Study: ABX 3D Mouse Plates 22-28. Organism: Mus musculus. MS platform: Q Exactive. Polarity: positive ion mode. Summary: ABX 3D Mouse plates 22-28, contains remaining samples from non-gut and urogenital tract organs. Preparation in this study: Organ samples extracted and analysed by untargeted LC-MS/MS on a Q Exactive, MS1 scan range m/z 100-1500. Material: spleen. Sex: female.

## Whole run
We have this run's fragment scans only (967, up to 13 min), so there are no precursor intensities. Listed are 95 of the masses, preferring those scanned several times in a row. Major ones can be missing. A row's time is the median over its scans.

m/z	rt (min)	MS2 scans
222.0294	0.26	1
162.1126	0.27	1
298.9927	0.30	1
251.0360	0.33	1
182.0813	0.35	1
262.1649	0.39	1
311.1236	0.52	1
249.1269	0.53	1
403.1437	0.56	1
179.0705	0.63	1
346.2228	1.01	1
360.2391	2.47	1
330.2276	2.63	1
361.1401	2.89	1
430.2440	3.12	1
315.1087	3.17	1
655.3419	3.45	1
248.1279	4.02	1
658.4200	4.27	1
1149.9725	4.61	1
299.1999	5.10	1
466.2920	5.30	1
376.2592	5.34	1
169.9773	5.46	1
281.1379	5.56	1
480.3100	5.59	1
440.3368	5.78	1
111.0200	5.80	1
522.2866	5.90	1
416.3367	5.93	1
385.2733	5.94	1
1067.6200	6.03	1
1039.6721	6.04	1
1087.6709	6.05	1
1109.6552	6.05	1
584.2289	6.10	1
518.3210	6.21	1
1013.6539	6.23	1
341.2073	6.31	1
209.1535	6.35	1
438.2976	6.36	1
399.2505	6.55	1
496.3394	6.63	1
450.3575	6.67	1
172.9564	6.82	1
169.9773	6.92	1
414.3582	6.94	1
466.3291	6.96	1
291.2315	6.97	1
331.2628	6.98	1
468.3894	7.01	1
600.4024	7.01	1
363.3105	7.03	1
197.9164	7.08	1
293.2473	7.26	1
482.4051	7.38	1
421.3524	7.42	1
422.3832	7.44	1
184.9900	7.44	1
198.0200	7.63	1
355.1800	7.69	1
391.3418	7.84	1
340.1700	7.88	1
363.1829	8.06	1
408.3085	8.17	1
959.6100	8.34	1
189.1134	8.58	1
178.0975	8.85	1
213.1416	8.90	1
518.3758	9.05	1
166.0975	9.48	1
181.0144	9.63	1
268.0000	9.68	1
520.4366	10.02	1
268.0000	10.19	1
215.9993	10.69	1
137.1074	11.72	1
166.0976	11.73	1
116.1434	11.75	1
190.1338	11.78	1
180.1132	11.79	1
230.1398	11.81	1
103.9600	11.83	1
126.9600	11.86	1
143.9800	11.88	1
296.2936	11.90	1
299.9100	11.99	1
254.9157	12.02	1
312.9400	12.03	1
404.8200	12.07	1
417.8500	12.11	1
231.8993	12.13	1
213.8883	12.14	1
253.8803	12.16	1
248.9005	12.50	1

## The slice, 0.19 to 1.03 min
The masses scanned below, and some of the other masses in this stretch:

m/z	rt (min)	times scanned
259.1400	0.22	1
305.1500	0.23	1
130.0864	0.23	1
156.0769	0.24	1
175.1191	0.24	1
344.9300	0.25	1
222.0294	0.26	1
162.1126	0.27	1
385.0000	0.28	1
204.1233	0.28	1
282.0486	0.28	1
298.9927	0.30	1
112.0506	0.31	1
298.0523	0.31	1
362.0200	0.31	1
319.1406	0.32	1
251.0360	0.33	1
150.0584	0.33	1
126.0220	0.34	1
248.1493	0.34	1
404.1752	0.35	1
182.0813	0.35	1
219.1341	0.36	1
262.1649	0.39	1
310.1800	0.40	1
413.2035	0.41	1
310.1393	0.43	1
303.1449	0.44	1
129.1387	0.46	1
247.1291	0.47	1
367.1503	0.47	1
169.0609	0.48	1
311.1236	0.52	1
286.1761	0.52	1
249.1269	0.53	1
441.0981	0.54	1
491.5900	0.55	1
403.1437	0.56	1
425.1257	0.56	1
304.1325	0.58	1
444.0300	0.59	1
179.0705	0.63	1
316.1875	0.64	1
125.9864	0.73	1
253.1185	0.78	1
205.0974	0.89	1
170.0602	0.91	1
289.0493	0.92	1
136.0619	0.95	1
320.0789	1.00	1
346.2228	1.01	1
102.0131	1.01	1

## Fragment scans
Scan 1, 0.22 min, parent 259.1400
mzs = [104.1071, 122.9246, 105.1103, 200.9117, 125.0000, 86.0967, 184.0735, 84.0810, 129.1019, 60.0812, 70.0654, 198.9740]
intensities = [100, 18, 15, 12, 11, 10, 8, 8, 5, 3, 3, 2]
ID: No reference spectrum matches. Ranked ion formulas (unconfirmed): C10H19N4O4+, score 0.13. Small ions: 104.1071 C5H14NO+, 86.0967 C5H12N+, 84.0810 C5H10N+. Commonly read as 104.1071 (choline), though other structures fit.

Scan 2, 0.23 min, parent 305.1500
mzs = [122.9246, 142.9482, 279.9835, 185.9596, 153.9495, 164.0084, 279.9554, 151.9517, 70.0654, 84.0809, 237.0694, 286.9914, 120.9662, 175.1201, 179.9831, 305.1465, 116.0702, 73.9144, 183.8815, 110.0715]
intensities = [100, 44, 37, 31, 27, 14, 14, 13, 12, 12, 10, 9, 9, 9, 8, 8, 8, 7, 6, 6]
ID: Ion formula probably C16H21N2O4+. The call may need more than this one scan. Some main peaks are unassigned, so the spectrum may be mixed.

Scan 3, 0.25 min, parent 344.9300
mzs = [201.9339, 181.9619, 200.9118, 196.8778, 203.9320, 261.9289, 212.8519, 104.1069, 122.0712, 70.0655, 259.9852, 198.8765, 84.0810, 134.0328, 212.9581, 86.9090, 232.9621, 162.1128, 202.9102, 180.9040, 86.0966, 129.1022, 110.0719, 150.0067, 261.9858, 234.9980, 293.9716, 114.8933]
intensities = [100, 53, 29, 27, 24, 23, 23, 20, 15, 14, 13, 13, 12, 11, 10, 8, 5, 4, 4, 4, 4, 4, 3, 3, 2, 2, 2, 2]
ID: Likely inorganic or metal-containing ion. Confidence 0.65.

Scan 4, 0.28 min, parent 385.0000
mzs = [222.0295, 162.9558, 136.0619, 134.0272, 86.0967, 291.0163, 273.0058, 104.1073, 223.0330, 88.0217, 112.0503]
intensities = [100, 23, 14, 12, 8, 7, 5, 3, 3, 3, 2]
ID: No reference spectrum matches. No formula scored well. Small ions: 136.0619 C5H6N5+, 86.0967 C5H12N+.

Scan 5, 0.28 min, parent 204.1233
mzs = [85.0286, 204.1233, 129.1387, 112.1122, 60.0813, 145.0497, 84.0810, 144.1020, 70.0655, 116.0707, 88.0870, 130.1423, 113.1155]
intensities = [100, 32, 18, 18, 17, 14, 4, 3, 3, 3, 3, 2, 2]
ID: Tentatively Acetylcarnitine, CC(=O)OC(CC(=O)O)C[N+](C)(C)C or a related isomer (C9H18NO4, [M]+). Confidence 0.70.
Peak assignments:
  60.0813 C3H10N+ loss of C6H8O4
  85.0286 C4H5O2+ loss of C5H13NO2
  112.1122 C7H14N+ loss of C2H4O4
  145.0497 C6H9O4+ loss of C3H9N
  204.1233 C9H18NO4+ (precursor)

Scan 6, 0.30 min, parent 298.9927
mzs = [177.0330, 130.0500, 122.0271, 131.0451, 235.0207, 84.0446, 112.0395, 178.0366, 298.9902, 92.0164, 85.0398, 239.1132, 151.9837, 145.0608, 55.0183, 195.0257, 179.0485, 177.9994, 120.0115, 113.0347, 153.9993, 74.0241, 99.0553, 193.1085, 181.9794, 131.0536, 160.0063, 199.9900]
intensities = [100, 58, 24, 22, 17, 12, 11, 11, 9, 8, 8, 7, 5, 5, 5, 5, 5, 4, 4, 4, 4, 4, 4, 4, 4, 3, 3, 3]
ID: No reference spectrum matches. No formula scored well. Small ions: 85.0398 C3H5N2O+, 84.0446 C4H6NO+, 55.0183 C3H3O+.

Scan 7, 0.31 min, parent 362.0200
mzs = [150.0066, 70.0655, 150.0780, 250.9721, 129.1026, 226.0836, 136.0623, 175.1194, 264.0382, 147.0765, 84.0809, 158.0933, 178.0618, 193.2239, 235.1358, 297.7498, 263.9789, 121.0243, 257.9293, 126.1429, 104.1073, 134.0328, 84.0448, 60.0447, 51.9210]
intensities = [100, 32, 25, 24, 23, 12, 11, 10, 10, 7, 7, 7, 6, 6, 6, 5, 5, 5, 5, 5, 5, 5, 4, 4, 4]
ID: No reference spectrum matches. No formula scored well. Small ions: 147.0765 C5H11N2O3+, 129.1026 C6H13N2O+, 84.0809 C5H10N+, 70.0655 C4H8N+. Commonly read as 70.0655 (proline immonium), though other structures fit.

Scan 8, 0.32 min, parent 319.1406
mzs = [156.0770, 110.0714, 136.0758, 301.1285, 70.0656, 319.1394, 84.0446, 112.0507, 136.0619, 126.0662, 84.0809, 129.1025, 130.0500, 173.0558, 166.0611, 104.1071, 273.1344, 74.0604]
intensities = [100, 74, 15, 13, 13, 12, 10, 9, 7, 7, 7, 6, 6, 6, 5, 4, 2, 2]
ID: Likely YH dipeptide, NC(Cc1ccc(O)cc1)C(=O)NC(Cc1cnc[nH]1)C(=O)O or a close isomer (C15H18N4O4, [M+H]+). Confidence 0.71. Class: Carboxylic acids and derivatives.
Peak assignments:
  70.0656 C4H8N+
  84.0446 C4H6NO+
  84.0809 C5H10N+
  104.1071 C5H14NO+
  110.0714 C5H8N3+
  112.0507 C4H6N3O+
  126.0662 C5H8N3O+ loss of C10H11NO3
  129.1025 C6H13N2O+ loss of C9H6N2O3
  130.0500 C5H8NO3+ loss of C10H11N3O
  136.0758 C8H10NO+ loss of C7H9N3O3
  156.0770 C6H10N3O2+ loss of C9H9NO2
  166.0611 C7H8N3O2+ loss of C8H11NO2
  173.0558 C6H9N2O4+ loss of C9H10N2
  301.1285 C15H17N4O3+ loss of H2O
  319.1394 C15H19N4O4+ (precursor)

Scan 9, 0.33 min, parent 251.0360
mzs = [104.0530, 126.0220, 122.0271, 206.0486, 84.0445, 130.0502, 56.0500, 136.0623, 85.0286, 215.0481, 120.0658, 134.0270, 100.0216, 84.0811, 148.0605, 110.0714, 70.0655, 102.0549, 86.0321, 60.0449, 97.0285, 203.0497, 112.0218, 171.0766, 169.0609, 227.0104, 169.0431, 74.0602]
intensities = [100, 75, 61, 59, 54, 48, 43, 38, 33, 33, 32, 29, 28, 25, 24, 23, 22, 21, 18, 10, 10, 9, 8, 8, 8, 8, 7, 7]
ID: [2M+H]+ of C2H7NO3S; best candidate, uncertain: Taurine, NCCS(=O)(=O)O. This ion alone may not settle the call. Confidence 0.64.
Peak assignments:
  56.0500 C3H6N+
  60.0449 C2H6NO+
  70.0655 C4H8N+
  74.0602 C3H8NO+
  84.0445 C4H6NO+
  85.0286 C4H5O2+
  100.0216 C4H6NS+
  102.0549 C4H8NO2+
  104.0530 C4H10NS+
  120.0658 C4H10NO3+
  122.0271 C3H8NO2S+
  126.0220 C2H8NO3S+ loss of C2H7NO3S
  134.0270 C4H8NO2S+

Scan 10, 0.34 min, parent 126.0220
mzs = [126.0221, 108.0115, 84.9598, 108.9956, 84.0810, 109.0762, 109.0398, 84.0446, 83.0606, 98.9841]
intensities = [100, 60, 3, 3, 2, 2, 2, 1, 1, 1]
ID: Appears at about the same time as scan 9, and together they fit one molecule, C2H7NO3S, as [2M+H]+ there and [M+H]+ here. Best structure, with high confidence: Taurine, NCCS(=O)(=O)O (C2H7NO3S, [M+H]+). Confidence 0.94.
Candidates for C2H7NO3S [M+H]+, with the chance of each:
  Taurine, NCCS(=O)(=O)O 0.94
  not listed 0.06
Peak assignments:
  108.0115 C2H6NO2S+ loss of H2O
  108.9956 C2H5O3S+ loss of NH3
  126.0221 C2H8NO3S+ (precursor)

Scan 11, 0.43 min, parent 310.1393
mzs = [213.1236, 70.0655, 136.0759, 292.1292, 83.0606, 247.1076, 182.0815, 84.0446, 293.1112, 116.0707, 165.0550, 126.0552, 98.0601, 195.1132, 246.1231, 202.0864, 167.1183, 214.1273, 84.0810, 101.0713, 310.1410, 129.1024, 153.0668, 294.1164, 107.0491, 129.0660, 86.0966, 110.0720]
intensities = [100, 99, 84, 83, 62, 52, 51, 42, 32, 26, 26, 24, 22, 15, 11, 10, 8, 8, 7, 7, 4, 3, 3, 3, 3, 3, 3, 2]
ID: Tentatively Gln-Tyr, NC(=O)CCC(N)C(=O)NC(Cc1ccc(O)cc1)C(=O)O or a related isomer (C14H19N3O5, [M+H]+). Confidence 0.53. Class: Carboxylic acids and derivatives.
Peak assignments:
  70.0655 C4H8N+
  83.0606 C4H7N2+
  84.0446 C4H6NO+
  84.0810 C5H10N+
  98.0601 C5H8NO+
  101.0713 C4H9N2O+
  116.0707 C5H10NO2+ loss of C9H10N2O3
  126.0552 C6H8NO2+ loss of C8H12N2O3
  136.0759 C8H10NO+ loss of C6H10N2O4
  165.0550 C9H9O3+ loss of C5H11N3O2
  167.1183 C9H15N2O+ loss of C5H5NO4
  182.0815 C9H12NO3+ loss of C5H8N2O2
  195.1132 C10H15N2O2+ loss of C4H5NO3
  202.0864 C12H12NO2+ loss of C2H8N2O3
  213.1236 C10H17N2O3+ loss of C4H3NO2
  246.1231 C13H16N3O2+ loss of CH2O2 + H2O
  247.1076 C13H15N2O3+ loss of CH5NO2
  292.1292 C14H18N3O4+ loss of H2O
  310.1410 C14H20N3O5+ (precursor)

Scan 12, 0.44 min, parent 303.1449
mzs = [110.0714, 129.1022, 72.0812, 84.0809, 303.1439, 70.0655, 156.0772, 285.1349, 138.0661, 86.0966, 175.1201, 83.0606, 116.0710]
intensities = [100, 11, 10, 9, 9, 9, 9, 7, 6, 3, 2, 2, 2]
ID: Tentatively Histidinyl-Phenylalanine, NC(Cc1cnc[nH]1)C(=O)NC(Cc1ccccc1)C(=O)O or a related isomer (C15H18N4O3, [M+H]+). Confidence 0.51. Class: Carboxylic acids and derivatives.
Candidates for C15H18N4O3 [M+H]+, with the chance of each:
  Histidinyl-Phenylalanine, NC(Cc1cnc[nH]1)C(=O)NC(Cc1ccccc1)C(=O)O 0.34
  Phe-his, NC(Cc1ccccc1)C(=O)NC(Cc1cnc[nH]1)C(=O)O 0.05
  not listed 0.61
Peak assignments:
  70.0655 C4H8N+
  72.0812 C4H10N+
  84.0809 C5H10N+
  110.0714 C5H8N3+ loss of C10H11NO3
  129.1022 C6H13N2O+ loss of C9H6N2O2
  138.0661 C6H8N3O+ loss of C9H11NO2
  156.0772 C6H10N3O2+ loss of C9H9NO
  285.1349 C15H17N4O2+ loss of H2O
  303.1439 C15H19N4O3+ (precursor)

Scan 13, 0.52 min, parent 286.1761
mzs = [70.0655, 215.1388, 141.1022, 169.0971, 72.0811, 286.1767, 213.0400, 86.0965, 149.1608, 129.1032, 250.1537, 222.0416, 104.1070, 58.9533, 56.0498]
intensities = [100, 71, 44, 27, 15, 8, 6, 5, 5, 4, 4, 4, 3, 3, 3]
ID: Tentatively Ala-Pro-Val, CC(N)C(=O)N1CCCC1C(=O)NC(C(=O)O)C(C)C or a related isomer (C13H23N3O4, [M+H]+). Confidence 0.66. Class: Carboxylic acids and derivatives.
Peak assignments:
  70.0655 C4H8N+
  72.0811 C4H10N+
  86.0965 C5H12N+
  129.1032 C6H13N2O+ loss of C7H11NO3
  141.1022 C7H13N2O+ loss of C6H11NO3
  169.0971 C8H13N2O2+ loss of C5H11NO2
  215.1388 C10H19N2O3+ loss of C3H5NO
  286.1767 C13H24N3O4+ (precursor)

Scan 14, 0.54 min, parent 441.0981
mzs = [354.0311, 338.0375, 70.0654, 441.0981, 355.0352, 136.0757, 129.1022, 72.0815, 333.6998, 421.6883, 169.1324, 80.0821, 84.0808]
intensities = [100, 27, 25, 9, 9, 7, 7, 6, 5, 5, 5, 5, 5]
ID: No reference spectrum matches. Ranked ion formulas (unconfirmed): C14H21N2O14+, score 0.60. If right, neutral C14H20N2O14, [M+H]+. Assuming C14H21N2O14+: peaks explained: 354.0311 C10H12NO13+, 136.0757 C8H10NO+, 129.1022 C6H13N2O+, 84.0808 C5H10N+, 72.0815 C4H10N+, 70.0654 C4H8N+.

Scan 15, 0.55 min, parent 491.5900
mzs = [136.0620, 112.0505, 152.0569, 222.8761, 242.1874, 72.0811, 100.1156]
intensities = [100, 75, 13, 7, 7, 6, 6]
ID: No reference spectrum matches. No formula scored well. Small ions: 112.0505 C4H6N3O+, 72.0811 C4H10N+.

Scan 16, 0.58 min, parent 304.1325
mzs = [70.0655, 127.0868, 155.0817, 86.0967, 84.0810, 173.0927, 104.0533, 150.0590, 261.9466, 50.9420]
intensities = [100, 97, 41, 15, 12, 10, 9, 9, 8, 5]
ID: Ion C12H22N3O4S+, likely [M+H]+ of C12H21N3O4S; structure open. Confidence 0.75.
Candidates for C12H21N3O4S [M+H]+, with the chance of each:
  Gly-Pro-Met, CSCCC(NC(=O)C1CCCN1C(=O)CN)C(=O)O 0.13
  not listed 0.87
Peak assignments:
  70.0655 C4H8N+
  84.0810 C5H10N+
  86.0967 C5H12N+
  104.0533 C4H10NS+
  127.0868 C6H11N2O+ loss of C6H11NO3S
  150.0590 C5H12NO2S+ loss of C7H10N2O2
  155.0817 C7H11N2O2+ loss of C5H11NO2S
  173.0927 C7H13N2O3+ loss of C5H9NOS

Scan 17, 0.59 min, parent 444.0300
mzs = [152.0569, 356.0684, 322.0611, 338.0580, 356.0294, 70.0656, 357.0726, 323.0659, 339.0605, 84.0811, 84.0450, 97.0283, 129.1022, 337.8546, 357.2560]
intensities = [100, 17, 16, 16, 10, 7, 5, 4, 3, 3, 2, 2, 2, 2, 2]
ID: Tentatively Guanosine diphosphate, Nc1nc(=O)c2ncn(C3OC(COP(=O)(O)OP(=O)(O)O)C(O)C3O)c2[nH]1 or a related isomer (C10H15N5O11P2, [M+H]+). Confidence 0.62.
Candidates for C10H15N5O11P2 [M+H]+, with the chance of each:
  Guanosine diphosphate, Nc1nc(=O)c2ncn(C3OC(COP(=O)(O)OP(=O)(O)O)C(O)C3O)c2[nH]1 0.47
  N=C1c2ncn(C3OC(COP(=O)(O)OP(=O)(O)O)C(O)C3O)c2NC2ON12 0.03
  not listed 0.50
Peak assignments:
  70.0656 C4H8N+
  152.0569 C5H6N5O+

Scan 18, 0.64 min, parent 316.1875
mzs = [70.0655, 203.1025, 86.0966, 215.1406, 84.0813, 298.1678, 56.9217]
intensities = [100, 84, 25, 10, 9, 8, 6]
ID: Tentatively Leu-Pro-Ser, CC(C)CC(N)C(=O)N1CCCC1C(=O)NC(CO)C(=O)O or a related isomer (C14H25N3O5, [M+H]+). Confidence 0.51. Class: Polypeptides.
Peak assignments:
  70.0655 C4H8N+
  84.0813 C5H10N+
  86.0966 C5H12N+
  203.1025 C8H15N2O4+ loss of C6H11NO

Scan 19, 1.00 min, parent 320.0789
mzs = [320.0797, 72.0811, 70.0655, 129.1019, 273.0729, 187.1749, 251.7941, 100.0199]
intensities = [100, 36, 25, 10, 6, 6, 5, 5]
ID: [M+Na]+ of C11H15N5O3S; best candidate, uncertain: 5'-methylthioadenosine, CSCC1OC(n2cnc3c(N)ncnc32)C(O)C1O. This ion alone may not settle the call. Confidence 0.53.
Peak assignments:
  70.0655 C4H8N+
  72.0811 C4H10N+
  100.0199 C2H7NNaS+
  129.1019 C6H13N2O+ loss of C5H2N3NaO2S
  320.0797 C11H15N5NaO3S+ (precursor)

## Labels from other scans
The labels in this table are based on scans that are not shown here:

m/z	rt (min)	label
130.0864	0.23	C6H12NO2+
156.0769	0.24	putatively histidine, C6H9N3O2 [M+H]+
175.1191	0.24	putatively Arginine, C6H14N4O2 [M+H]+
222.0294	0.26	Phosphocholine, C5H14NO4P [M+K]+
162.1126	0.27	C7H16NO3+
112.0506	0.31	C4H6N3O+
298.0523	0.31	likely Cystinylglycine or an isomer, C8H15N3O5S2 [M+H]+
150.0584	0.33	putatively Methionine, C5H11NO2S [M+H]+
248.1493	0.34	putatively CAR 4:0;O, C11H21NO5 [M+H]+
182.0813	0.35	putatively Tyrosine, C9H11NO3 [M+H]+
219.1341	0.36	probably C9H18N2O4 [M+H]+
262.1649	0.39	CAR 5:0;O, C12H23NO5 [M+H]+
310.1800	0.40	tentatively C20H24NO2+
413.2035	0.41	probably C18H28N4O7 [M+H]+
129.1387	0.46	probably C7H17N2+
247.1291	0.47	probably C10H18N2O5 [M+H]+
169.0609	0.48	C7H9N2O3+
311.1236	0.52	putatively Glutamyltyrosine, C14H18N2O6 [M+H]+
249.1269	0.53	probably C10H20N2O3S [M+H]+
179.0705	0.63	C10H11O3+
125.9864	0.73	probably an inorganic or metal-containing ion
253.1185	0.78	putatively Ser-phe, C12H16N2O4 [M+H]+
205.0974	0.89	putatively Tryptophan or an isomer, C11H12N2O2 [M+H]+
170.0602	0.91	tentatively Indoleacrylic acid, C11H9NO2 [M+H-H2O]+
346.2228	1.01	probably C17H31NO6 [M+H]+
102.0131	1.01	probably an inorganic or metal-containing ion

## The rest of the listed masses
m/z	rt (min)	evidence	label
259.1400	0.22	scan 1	unlabelled
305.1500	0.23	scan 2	tentatively C16H21N2O4+ (the spectrum may be mixed)
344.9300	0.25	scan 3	probably an inorganic or metal-containing ion
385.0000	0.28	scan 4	unlabelled
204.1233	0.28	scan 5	tentatively Acetylcarnitine or an isomer, C9H18NO4 [M]+
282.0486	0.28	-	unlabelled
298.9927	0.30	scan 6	unlabelled
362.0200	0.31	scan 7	unlabelled
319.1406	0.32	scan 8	likely YH dipeptide or an isomer, C15H18N4O4 [M+H]+
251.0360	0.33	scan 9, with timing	probably [2M+H]+ of the molecule that gives 126.0220 (Taurine)
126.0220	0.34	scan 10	Taurine, C2H7NO3S [M+H]+
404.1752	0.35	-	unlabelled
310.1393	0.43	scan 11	tentatively Gln-Tyr or an isomer, C14H19N3O5 [M+H]+
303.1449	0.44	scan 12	tentatively Histidinyl-Phenylalanine or an isomer, C15H18N4O3 [M+H]+
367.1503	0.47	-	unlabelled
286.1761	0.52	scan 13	tentatively Ala-Pro-Val or an isomer, C13H23N3O4 [M+H]+
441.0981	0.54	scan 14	unlabelled
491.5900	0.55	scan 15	unlabelled
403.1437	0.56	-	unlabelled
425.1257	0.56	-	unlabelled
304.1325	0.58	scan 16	probably C12H21N3O4S [M+H]+
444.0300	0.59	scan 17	tentatively Guanosine diphosphate or an isomer, C10H15N5O11P2 [M+H]+
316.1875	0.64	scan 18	tentatively Leu-Pro-Ser or an isomer, C14H25N3O5 [M+H]+
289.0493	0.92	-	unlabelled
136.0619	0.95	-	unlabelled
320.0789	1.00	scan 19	tentatively 5'-methylthioadenosine, C11H15N5O3S [M+Na]+

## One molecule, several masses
- At 0.34 min, 2 masses probably come from one molecule, Taurine (C2H7NO3S): 126.0220 [M+H]+ and 251.0360 [2M+H]+.